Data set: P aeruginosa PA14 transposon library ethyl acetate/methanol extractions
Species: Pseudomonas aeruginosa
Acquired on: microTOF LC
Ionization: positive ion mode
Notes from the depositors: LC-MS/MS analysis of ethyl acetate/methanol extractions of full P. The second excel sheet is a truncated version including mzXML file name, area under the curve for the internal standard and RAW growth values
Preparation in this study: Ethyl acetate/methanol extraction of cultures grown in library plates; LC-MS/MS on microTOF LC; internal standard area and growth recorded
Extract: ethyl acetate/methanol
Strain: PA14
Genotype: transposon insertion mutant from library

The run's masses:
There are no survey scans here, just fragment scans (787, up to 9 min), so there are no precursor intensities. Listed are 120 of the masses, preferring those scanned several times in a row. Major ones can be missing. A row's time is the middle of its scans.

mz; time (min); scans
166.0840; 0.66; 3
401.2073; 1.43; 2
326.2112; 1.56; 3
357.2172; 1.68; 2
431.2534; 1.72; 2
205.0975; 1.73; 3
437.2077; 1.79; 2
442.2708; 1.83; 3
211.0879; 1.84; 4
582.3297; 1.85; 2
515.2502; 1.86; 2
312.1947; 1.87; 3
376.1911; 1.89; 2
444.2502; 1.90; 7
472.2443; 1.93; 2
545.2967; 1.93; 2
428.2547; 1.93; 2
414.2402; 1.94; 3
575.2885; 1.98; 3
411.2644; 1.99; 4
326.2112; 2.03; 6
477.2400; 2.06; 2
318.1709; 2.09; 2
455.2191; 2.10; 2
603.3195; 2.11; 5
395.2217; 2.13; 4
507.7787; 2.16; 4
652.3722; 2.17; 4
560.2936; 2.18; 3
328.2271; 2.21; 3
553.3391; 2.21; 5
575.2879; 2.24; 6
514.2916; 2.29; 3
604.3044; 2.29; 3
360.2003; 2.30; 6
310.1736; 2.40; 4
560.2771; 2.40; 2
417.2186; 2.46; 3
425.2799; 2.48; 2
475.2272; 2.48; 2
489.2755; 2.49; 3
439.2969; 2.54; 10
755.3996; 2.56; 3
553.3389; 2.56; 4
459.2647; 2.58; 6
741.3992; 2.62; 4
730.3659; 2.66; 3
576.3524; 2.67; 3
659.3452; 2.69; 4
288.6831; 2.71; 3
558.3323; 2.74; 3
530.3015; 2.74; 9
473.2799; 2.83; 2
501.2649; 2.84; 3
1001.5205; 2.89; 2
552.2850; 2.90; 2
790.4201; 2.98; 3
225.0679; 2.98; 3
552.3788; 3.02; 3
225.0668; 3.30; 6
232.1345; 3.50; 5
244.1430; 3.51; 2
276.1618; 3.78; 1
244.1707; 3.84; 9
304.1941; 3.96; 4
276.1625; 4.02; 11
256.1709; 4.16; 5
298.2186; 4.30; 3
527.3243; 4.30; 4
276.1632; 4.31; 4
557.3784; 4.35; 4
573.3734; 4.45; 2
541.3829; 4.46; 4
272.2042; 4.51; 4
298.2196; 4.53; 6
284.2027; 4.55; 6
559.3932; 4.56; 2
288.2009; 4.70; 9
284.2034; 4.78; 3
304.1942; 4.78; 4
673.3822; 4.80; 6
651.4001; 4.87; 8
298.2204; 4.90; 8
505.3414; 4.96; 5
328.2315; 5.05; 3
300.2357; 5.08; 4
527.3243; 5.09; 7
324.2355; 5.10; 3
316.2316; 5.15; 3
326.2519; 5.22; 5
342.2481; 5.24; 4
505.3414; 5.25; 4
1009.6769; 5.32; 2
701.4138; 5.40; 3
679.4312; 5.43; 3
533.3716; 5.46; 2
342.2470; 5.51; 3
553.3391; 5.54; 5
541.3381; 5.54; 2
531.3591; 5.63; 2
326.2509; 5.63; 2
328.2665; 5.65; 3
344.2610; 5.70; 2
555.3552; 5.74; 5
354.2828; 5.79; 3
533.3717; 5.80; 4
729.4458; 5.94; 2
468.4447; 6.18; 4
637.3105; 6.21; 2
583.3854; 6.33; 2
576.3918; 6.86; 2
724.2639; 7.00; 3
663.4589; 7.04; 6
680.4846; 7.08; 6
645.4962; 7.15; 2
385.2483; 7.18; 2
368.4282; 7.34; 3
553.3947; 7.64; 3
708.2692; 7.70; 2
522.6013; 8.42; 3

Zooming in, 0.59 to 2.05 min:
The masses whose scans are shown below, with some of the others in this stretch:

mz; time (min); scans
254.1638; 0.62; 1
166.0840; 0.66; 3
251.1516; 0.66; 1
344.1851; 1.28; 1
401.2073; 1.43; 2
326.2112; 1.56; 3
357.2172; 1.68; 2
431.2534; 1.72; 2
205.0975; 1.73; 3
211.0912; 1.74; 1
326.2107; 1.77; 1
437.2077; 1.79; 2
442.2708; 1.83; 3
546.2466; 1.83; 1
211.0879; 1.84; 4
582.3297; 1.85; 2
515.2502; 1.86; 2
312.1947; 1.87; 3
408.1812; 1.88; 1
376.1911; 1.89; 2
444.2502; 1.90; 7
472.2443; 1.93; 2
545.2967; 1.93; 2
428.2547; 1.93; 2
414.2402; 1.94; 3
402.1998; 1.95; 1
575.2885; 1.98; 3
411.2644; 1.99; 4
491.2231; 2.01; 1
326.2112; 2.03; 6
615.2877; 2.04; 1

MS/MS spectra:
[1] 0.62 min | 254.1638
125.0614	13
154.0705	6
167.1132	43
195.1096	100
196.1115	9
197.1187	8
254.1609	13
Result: Best ion formula, uncertain: C11H20N5O2+. This scan alone may not settle the call.
Annotated peaks: m/z 125.0614 C7H9O2+ (loss of C4H11N5); m/z 154.0705 C5H8N5O+ (loss of C6H12O)
Structure candidates for C11H19N5O2 [M+H]+, most likely first: 0.26 Verpacamide A, NC(N)=NCCCC1NC(=O)C2CCCN2C1=O; 0.74 none of these

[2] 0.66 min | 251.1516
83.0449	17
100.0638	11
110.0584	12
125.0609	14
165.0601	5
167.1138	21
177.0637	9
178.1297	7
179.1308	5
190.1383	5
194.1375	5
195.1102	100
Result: Ion formula C12H19N4O2+; adduct and structure open. This scan alone may not settle the call. Much of the strong signal is not assigned to this ion.

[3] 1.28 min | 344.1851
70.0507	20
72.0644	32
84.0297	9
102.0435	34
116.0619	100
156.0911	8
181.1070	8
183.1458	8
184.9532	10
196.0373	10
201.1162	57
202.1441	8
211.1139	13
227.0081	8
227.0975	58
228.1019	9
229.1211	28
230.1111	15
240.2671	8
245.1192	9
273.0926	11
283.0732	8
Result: Best ion formula, uncertain: C15H26N3O6+. This scan alone may not settle the call.
Annotated peaks: m/z 181.1070 C7H17O5+ (loss of C8H9N3O); m/z 202.1441 C10H20NO3+ (loss of C5H6N2O3); m/z 230.1111 C9H16N3O4+ (loss of C6H10O2)
Structure candidates for C15H25N3O6 [M+H]+, most likely first: 0.30 Glu-Val-Pro, CC(C)C(NC(=O)C(N)CCC(=O)O)C(=O)N1CCCC1C(=O)O; 0.70 none of these

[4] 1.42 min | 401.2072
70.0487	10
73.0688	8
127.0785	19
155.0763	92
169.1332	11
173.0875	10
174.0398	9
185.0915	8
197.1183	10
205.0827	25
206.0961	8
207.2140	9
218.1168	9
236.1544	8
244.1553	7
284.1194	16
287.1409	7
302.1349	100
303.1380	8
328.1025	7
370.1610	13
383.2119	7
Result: Likely formula C17H28N4O7 ([M+H]+, ion C17H29N4O7+). This scan alone may not settle the call.
Annotated peaks: m/z 169.1332 C9H17N2O+; m/z 174.0398 C6H8NO5+; m/z 185.0915 C8H13N2O3+; m/z 197.1183 C11H17O3+; m/z 205.0827 C7H13N2O5+ (loss of C10H16N2O2); m/z 206.0961 C15H12N+; m/z 218.1168 C13H16NO2+ (loss of C4H13N3O5); m/z 244.1553 C12H22NO4+ (loss of C5H7N3O3); m/z 287.1409 C16H19N2O3+; m/z 302.1349 C12H20N3O6+ (loss of C5H9NO); m/z 370.1610 C16H24N3O7+ (loss of CH5N)
Structure candidates for C17H28N4O7 [M+H]+, most likely first: 0.16 CC(C)C(N)C(=O)N1CCCC1C(=O)NCC(=O)NC(CCC(=O)O)C(=O)O (in silico); 0.84 none of these

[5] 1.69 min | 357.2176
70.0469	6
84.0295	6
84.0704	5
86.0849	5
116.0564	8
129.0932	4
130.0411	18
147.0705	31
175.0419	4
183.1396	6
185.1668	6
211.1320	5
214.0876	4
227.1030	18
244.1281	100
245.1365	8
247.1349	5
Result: Likely formula C16H28N4O5 ([M+H]+, ion C16H29N4O5+). This scan alone may not settle the call.
Annotated peaks: m/z 130.0411 C7H4N3+; m/z 183.1396 C11H19O2+ (loss of C5H10N4O3); m/z 185.1668 C10H21N2O+ (loss of C6H8N2O4); m/z 211.1320 C12H19O3+ (loss of C4H10N4O2); m/z 214.0876 C13H12NO2+; m/z 227.1030 C10H15N2O4+ (loss of C6H14N2O); m/z 244.1281 C10H18N3O4+ (loss of C6H11NO); m/z 245.1365 C12H21O5+ (loss of C4H8N4)
Structure candidates for C16H28N4O5 [M+H]+, most likely first: 0.10 Ile-Pro-Gln, CCC(C)C(N)C(=O)N1CCCC1C(=O)NC(CCC(N)=O)C(=O)O; 0.07 Leu-Pro-Gln, CC(C)CC(N)C(=O)N1CCCC1C(=O)NC(CCC(N)=O)C(=O)O; 0.83 none of these

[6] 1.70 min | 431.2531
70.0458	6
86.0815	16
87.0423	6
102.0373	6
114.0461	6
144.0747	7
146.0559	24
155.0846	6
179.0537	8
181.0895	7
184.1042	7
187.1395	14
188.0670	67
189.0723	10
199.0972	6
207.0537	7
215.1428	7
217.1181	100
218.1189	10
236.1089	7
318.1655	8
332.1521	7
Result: Best ion formula, uncertain: C24H35N2O5+. This scan alone may not settle the call.
Annotated peaks: m/z 87.0423 C4H7O2+; m/z 155.0846 C12H11+; m/z 199.0972 C10H15O4+; m/z 207.0537 C13H7N2O+; m/z 215.1428 C15H19O+; m/z 217.1181 C9H17N2O4+; m/z 236.1089 C16H14NO+

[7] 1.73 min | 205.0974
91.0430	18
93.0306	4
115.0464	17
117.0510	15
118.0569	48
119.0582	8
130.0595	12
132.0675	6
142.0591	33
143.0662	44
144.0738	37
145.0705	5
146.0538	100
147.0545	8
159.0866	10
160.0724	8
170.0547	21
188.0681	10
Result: Ion formula C11H13N2O2+; adduct and structure open. This scan alone may not settle the call. Much of the strong signal is not assigned to this ion.

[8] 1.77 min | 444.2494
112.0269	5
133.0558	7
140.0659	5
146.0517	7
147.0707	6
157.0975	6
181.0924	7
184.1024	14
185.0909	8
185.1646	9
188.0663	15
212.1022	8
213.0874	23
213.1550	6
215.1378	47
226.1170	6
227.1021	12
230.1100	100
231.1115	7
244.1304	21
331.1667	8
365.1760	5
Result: Likely formula C19H33N5O7 ([M+H]+, ion C19H34N5O7+). This scan alone may not settle the call.
Annotated peaks: m/z 157.0975 C7H13N2O2+; m/z 181.0924 C4H13N4O4+; m/z 185.0909 C8H13N2O3+; m/z 185.1646 C10H21N2O+; m/z 188.0663 C6H10N3O4+; m/z 212.1022 C9H14N3O3+; m/z 213.0874 C9H13N2O4+; m/z 215.1378 C10H19N2O3+; m/z 227.1021 C10H15N2O4+; m/z 331.1667 C18H23N2O4+
Structure candidates for C19H33N5O7 [M+H]+, most likely first: 0.11 CC(C)C(NC(=O)C1CCCN1C(=O)C(NC(=O)C(N)CCC(N)=O)C(C)O)C(=O)O (in silico); 0.89 none of these

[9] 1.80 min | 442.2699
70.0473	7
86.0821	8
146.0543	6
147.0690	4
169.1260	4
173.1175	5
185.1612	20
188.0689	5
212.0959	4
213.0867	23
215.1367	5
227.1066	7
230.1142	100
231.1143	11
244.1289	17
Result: Best ion formula, uncertain: C20H36N5O6+. This scan alone may not settle the call.
Annotated peaks: m/z 146.0543 C4H8N3O3+; m/z 173.1175 C9H17O3+; m/z 213.0867 C9H13N2O4+; m/z 227.1066 C15H15O2+; m/z 230.1142 C9H16N3O4+; m/z 244.1289 C10H18N3O4+ (loss of C10H18N2O2)
Structure candidates for C20H35N5O6 [M+H]+, most likely first: 0.07 CCC(C)C(N)C(=O)NC(C(=O)N1CCCC1C(=O)NC(CC(N)=O)C(=O)O)C(C)C (in silico); 0.03 CC(C)CC(N)C(=O)NC(C(=O)N1CCCC1C(=O)NC(CC(N)=O)C(=O)O)C(C)C (in silico); 0.90 none of these

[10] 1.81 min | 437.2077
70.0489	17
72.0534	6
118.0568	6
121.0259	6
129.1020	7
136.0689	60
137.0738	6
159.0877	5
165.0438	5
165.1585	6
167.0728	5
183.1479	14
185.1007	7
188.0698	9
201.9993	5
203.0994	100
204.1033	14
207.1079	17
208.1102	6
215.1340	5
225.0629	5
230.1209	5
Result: Best ion formula, uncertain: C20H29N4O7+. This scan alone may not settle the call.

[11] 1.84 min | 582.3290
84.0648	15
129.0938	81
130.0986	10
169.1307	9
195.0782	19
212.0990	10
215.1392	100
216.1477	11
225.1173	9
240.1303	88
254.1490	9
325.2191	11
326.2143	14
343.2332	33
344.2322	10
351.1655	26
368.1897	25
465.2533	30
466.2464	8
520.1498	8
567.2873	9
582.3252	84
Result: Likely formula C26H43N7O8 ([M+H]+, ion C26H44N7O8+). This scan alone may not settle the call.
Annotated peaks: m/z 215.1392 C10H19N2O3+; m/z 225.1173 C6H17N4O5+; m/z 240.1303 C6H18N5O5+; m/z 254.1490 C12H20N3O3+; m/z 582.3252 precursor

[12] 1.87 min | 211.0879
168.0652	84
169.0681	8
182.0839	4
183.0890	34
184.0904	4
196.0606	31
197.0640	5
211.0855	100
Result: Best ion formula, uncertain: C13H11N2O+. This scan alone may not settle the call.

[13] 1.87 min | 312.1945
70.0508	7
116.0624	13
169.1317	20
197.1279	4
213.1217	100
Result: Tentatively Val-pro-pro, CC(C)C(N)C(=O)N1CCCC1C(=O)N1CCCC1C(=O)O or a related isomer (C15H25N3O4, [M+H]+). This scan alone may not settle the call.
Annotated peaks: m/z 169.1317 C9H17N2O+ (loss of C6H9NO3); m/z 197.1279 C10H17N2O2+ (loss of C5H9NO2); m/z 213.1217 C10H17N2O3+ (loss of C5H9NO)
Structure candidates for C15H25N3O4 [M+H]+, most likely first: 0.31 Val-pro-pro, CC(C)C(N)C(=O)N1CCCC1C(=O)N1CCCC1C(=O)O; 0.04 CCCC(N)C(=O)N1CCCC1C(=O)N1CCCC1C(=O)O (in silico); 0.65 none of these

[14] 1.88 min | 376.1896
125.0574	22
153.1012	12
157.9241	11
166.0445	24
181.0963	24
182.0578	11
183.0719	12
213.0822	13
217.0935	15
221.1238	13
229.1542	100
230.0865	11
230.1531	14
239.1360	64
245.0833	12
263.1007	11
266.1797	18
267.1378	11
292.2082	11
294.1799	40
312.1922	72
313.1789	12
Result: Best ion formula, uncertain: C16H30N3O5S+.
Annotated peaks: m/z 125.0574 C2H9N2O4+; m/z 153.1012 C8H13N2O+; m/z 181.0963 C9H13N2O2+ (loss of C7H17NO3S); m/z 229.1542 C11H21N2O3+ (loss of C5H9NO2S); m/z 230.0865 C10H16NO3S+ (loss of C6H14N2O2); m/z 230.1531 C15H20NO+; m/z 245.0833 C11H17O4S+ (loss of C5H13N3O); m/z 266.1797 C12H28NO3S+ (loss of C4H2N2O2); m/z 267.1378 C10H23N2O4S+ (loss of C6H7NO); m/z 292.2082 C13H30N3O2S+ (loss of C3O3); m/z 294.1799 C15H24N3O3+
Structure candidates for C16H29N3O5S [M+H]+, most likely first: 0.11 CCC(C)C(NC(=O)C1CCCN1C(=O)C(N)CCS(C)=O)C(=O)O (in silico); 0.03 CC(C)CC(NC(=O)C1CCCN1C(=O)C(N)CCS(C)=O)C(=O)O (in silico); 0.86 none of these

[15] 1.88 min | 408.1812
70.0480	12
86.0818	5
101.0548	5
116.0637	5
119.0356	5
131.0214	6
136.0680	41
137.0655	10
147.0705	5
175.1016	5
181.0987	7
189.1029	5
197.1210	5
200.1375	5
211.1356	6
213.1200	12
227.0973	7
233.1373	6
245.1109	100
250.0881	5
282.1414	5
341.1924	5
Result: Likely formula C19H25N3O7 ([M+H]+, ion C19H26N3O7+). This scan alone may not settle the call.
Annotated peaks: m/z 119.0356 C4H7O4+; m/z 181.0987 C9H13N2O2+; m/z 189.1029 C11H13N2O+; m/z 200.1375 C9H18N3O2+; m/z 233.1373 C11H21O5+ (loss of C8H5N3O2); m/z 245.1109 C10H17N2O5+ (loss of C9H9NO2); m/z 250.0881 C16H12NO2+
Structure candidates for C19H25N3O7 [M+H]+, most likely first: 0.22 Tyr-Pro-Glu, NC(Cc1ccc(O)cc1)C(=O)N1CCCC1C(=O)NC(CCC(=O)O)C(=O)O; 0.04 COC(=O)CC(NC(=O)C1CCCN1C(=O)C(N)Cc1ccc(O)cc1)C(=O)O (in silico); 0.03 CC(C(=O)O)C(NC(=O)C1CCCN1C(=O)C(N)Cc1ccc(O)cc1)C(=O)O (in silico); 0.71 none of these

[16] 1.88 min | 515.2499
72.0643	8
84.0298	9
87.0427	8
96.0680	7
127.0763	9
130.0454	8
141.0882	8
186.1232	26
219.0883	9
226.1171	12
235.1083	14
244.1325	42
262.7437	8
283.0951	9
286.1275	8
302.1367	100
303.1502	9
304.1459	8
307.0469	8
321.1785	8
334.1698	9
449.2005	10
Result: Likely formula C21H34N6O9 ([M+H]+, ion C21H35N6O9+). Class: Carboxylic acids and derivatives. This scan alone may not settle the call.
Annotated peaks: m/z 127.0763 C7H11O2+; m/z 186.1232 C8H16N3O2+; m/z 235.1083 C12H15N2O3+; m/z 244.1325 C15H18NO2+
Structure candidates for C21H34N6O9 [M+H]+, most likely first: 0.17 CC(C)C(NC(=O)C(N)CC(N)=O)C(=O)N1CCCC1C(=O)NCC(=O)NC(CCC(=O)O)C(=O)O (in silico); 0.83 none of these

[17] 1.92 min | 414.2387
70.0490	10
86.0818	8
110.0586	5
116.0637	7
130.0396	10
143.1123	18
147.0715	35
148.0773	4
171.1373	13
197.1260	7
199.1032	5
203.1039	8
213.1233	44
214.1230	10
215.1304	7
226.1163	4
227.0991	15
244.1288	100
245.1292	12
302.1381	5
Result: Likely formula C18H31N5O6 ([M+H]+, ion C18H32N5O6+). This scan alone may not settle the call.
Annotated peaks: m/z 130.0396 C7H4N3+; m/z 171.1373 C10H19O2+; m/z 197.1260 C5H17N4O4+; m/z 199.1032 C4H15N4O5+; m/z 203.1039 C8H15N2O4+; m/z 213.1233 C10H17N2O3+; m/z 214.1230 C14H16NO+; m/z 227.0991 C5H15N4O6+ (loss of C13H17N); m/z 244.1288 C10H18N3O4+ (loss of C8H14N2O2)

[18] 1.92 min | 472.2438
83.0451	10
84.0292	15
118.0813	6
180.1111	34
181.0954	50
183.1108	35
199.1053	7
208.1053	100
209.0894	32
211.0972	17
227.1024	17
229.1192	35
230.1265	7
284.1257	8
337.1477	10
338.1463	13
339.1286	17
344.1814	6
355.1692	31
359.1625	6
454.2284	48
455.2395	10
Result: Likely formula C20H33N5O8 ([M+H]+, ion C20H34N5O8+). This scan alone may not settle the call.
Annotated peaks: m/z 199.1053 C4H15N4O5+; m/z 227.1024 C10H15N2O4+; m/z 229.1192 C10H17N2O4+; m/z 339.1286 C14H19N4O6+ (loss of C6H15NO2); m/z 359.1625 C19H23N2O5+; m/z 454.2284 C20H32N5O7+ (loss of H2O)

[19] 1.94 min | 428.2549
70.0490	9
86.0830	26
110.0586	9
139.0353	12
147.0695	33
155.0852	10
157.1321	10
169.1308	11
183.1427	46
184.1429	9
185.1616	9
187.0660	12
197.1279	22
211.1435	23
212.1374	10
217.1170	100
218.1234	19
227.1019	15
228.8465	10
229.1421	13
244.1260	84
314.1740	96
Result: Likely formula C19H33N5O6 ([M+H]+, ion C19H34N5O6+). Class: Polypeptides. This scan alone may not settle the call.
Annotated peaks: m/z 139.0353 C2H7N2O5+; m/z 155.0852 C12H11+; m/z 184.1429 C9H18N3O+; m/z 197.1279 C10H17N2O2+; m/z 211.1435 C11H19N2O2+; m/z 217.1170 C9H17N2O4+; m/z 218.1234 C7H16N5O3+; m/z 227.1019 C10H15N2O4+; m/z 244.1260 C5H18N5O6+ (loss of C14H16)
Structure candidates for C19H33N5O6 [M+H]+, most likely first: 0.11 CCC(C)C(NC(=O)C(C)N)C(=O)N1CCCC1C(=O)NC(CCC(N)=O)C(=O)O (in silico); 0.07 CC(C)CC(NC(=O)C(C)N)C(=O)N1CCCC1C(=O)NC(CCC(N)=O)C(=O)O (in silico); 0.82 none of these

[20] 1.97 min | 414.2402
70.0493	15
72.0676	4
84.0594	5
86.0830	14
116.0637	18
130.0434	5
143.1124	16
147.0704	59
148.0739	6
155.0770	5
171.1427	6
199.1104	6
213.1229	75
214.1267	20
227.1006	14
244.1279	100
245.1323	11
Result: Best ion formula, uncertain: C18H32N5O6+. This scan alone may not settle the call.
Annotated peaks: m/z 213.1229 C10H17N2O3+

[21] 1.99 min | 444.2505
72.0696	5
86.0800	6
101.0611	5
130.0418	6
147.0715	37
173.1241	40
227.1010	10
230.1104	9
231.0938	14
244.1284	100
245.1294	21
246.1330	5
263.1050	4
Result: Best ion formula, uncertain: C19H34N5O7+. This scan alone may not settle the call.
Annotated peaks: m/z 101.0611 C5H9O2+; m/z 244.1284 C10H18N3O4+

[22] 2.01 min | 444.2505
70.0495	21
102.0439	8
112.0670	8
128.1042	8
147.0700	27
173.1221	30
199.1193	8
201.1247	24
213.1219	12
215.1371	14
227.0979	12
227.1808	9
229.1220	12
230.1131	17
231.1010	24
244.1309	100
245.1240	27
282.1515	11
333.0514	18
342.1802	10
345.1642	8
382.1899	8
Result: Likely formula C19H33N5O7 ([M+H]+, ion C19H34N5O7+). This scan alone may not settle the call.
Annotated peaks: m/z 199.1193 C8H15N4O2+; m/z 201.1247 C9H17N2O3+; m/z 227.0979 C5H15N4O6+; m/z 229.1220 C15H17O2+; m/z 230.1131 C9H16N3O4+; m/z 231.1010 C14H15O3+; m/z 245.1240 C9H17N4O4+ (loss of C10H17NO3); m/z 342.1802 C14H24N5O5+ (loss of C5H10O2); m/z 345.1642 C15H25N2O7+ (loss of C4H9N3)

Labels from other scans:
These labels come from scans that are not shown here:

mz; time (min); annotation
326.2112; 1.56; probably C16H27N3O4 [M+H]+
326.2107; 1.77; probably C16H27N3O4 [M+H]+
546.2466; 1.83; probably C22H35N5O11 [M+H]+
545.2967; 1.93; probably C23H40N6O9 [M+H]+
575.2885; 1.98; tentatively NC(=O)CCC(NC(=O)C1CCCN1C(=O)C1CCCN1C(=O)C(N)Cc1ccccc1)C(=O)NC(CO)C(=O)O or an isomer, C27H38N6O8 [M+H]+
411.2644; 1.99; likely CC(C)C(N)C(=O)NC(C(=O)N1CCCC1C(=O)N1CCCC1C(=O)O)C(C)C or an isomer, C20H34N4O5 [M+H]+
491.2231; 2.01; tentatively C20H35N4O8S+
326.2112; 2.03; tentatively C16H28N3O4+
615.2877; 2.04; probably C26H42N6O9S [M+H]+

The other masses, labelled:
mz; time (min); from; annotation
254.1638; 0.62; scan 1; tentatively C11H20N5O2+
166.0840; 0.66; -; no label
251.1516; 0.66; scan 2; probably C12H19N4O2+ (the spectrum may be mixed)
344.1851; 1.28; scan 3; tentatively C15H26N3O6+
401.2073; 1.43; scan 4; probably C17H28N4O7 [M+H]+
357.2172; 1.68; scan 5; probably C16H28N4O5 [M+H]+
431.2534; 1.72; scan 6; tentatively C24H35N2O5+
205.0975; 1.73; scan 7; probably C11H13N2O2+ (the spectrum may be mixed)
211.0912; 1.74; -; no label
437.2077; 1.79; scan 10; tentatively C20H29N4O7+
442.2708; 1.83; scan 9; tentatively C20H36N5O6+
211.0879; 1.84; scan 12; tentatively C13H11N2O+
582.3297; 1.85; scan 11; probably C26H43N7O8 [M+H]+
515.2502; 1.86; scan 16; probably C21H34N6O9 [M+H]+
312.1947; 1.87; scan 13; tentatively Val-pro-pro or an isomer, C15H25N3O4 [M+H]+
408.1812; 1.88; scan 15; probably C19H25N3O7 [M+H]+
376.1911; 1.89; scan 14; tentatively C16H30N3O5S+
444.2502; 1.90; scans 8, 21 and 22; probably C19H33N5O7 [M+H]+
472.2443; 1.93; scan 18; probably C20H33N5O8 [M+H]+
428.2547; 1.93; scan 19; probably C19H33N5O6 [M+H]+
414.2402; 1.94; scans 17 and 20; probably C18H31N5O6 [M+H]+
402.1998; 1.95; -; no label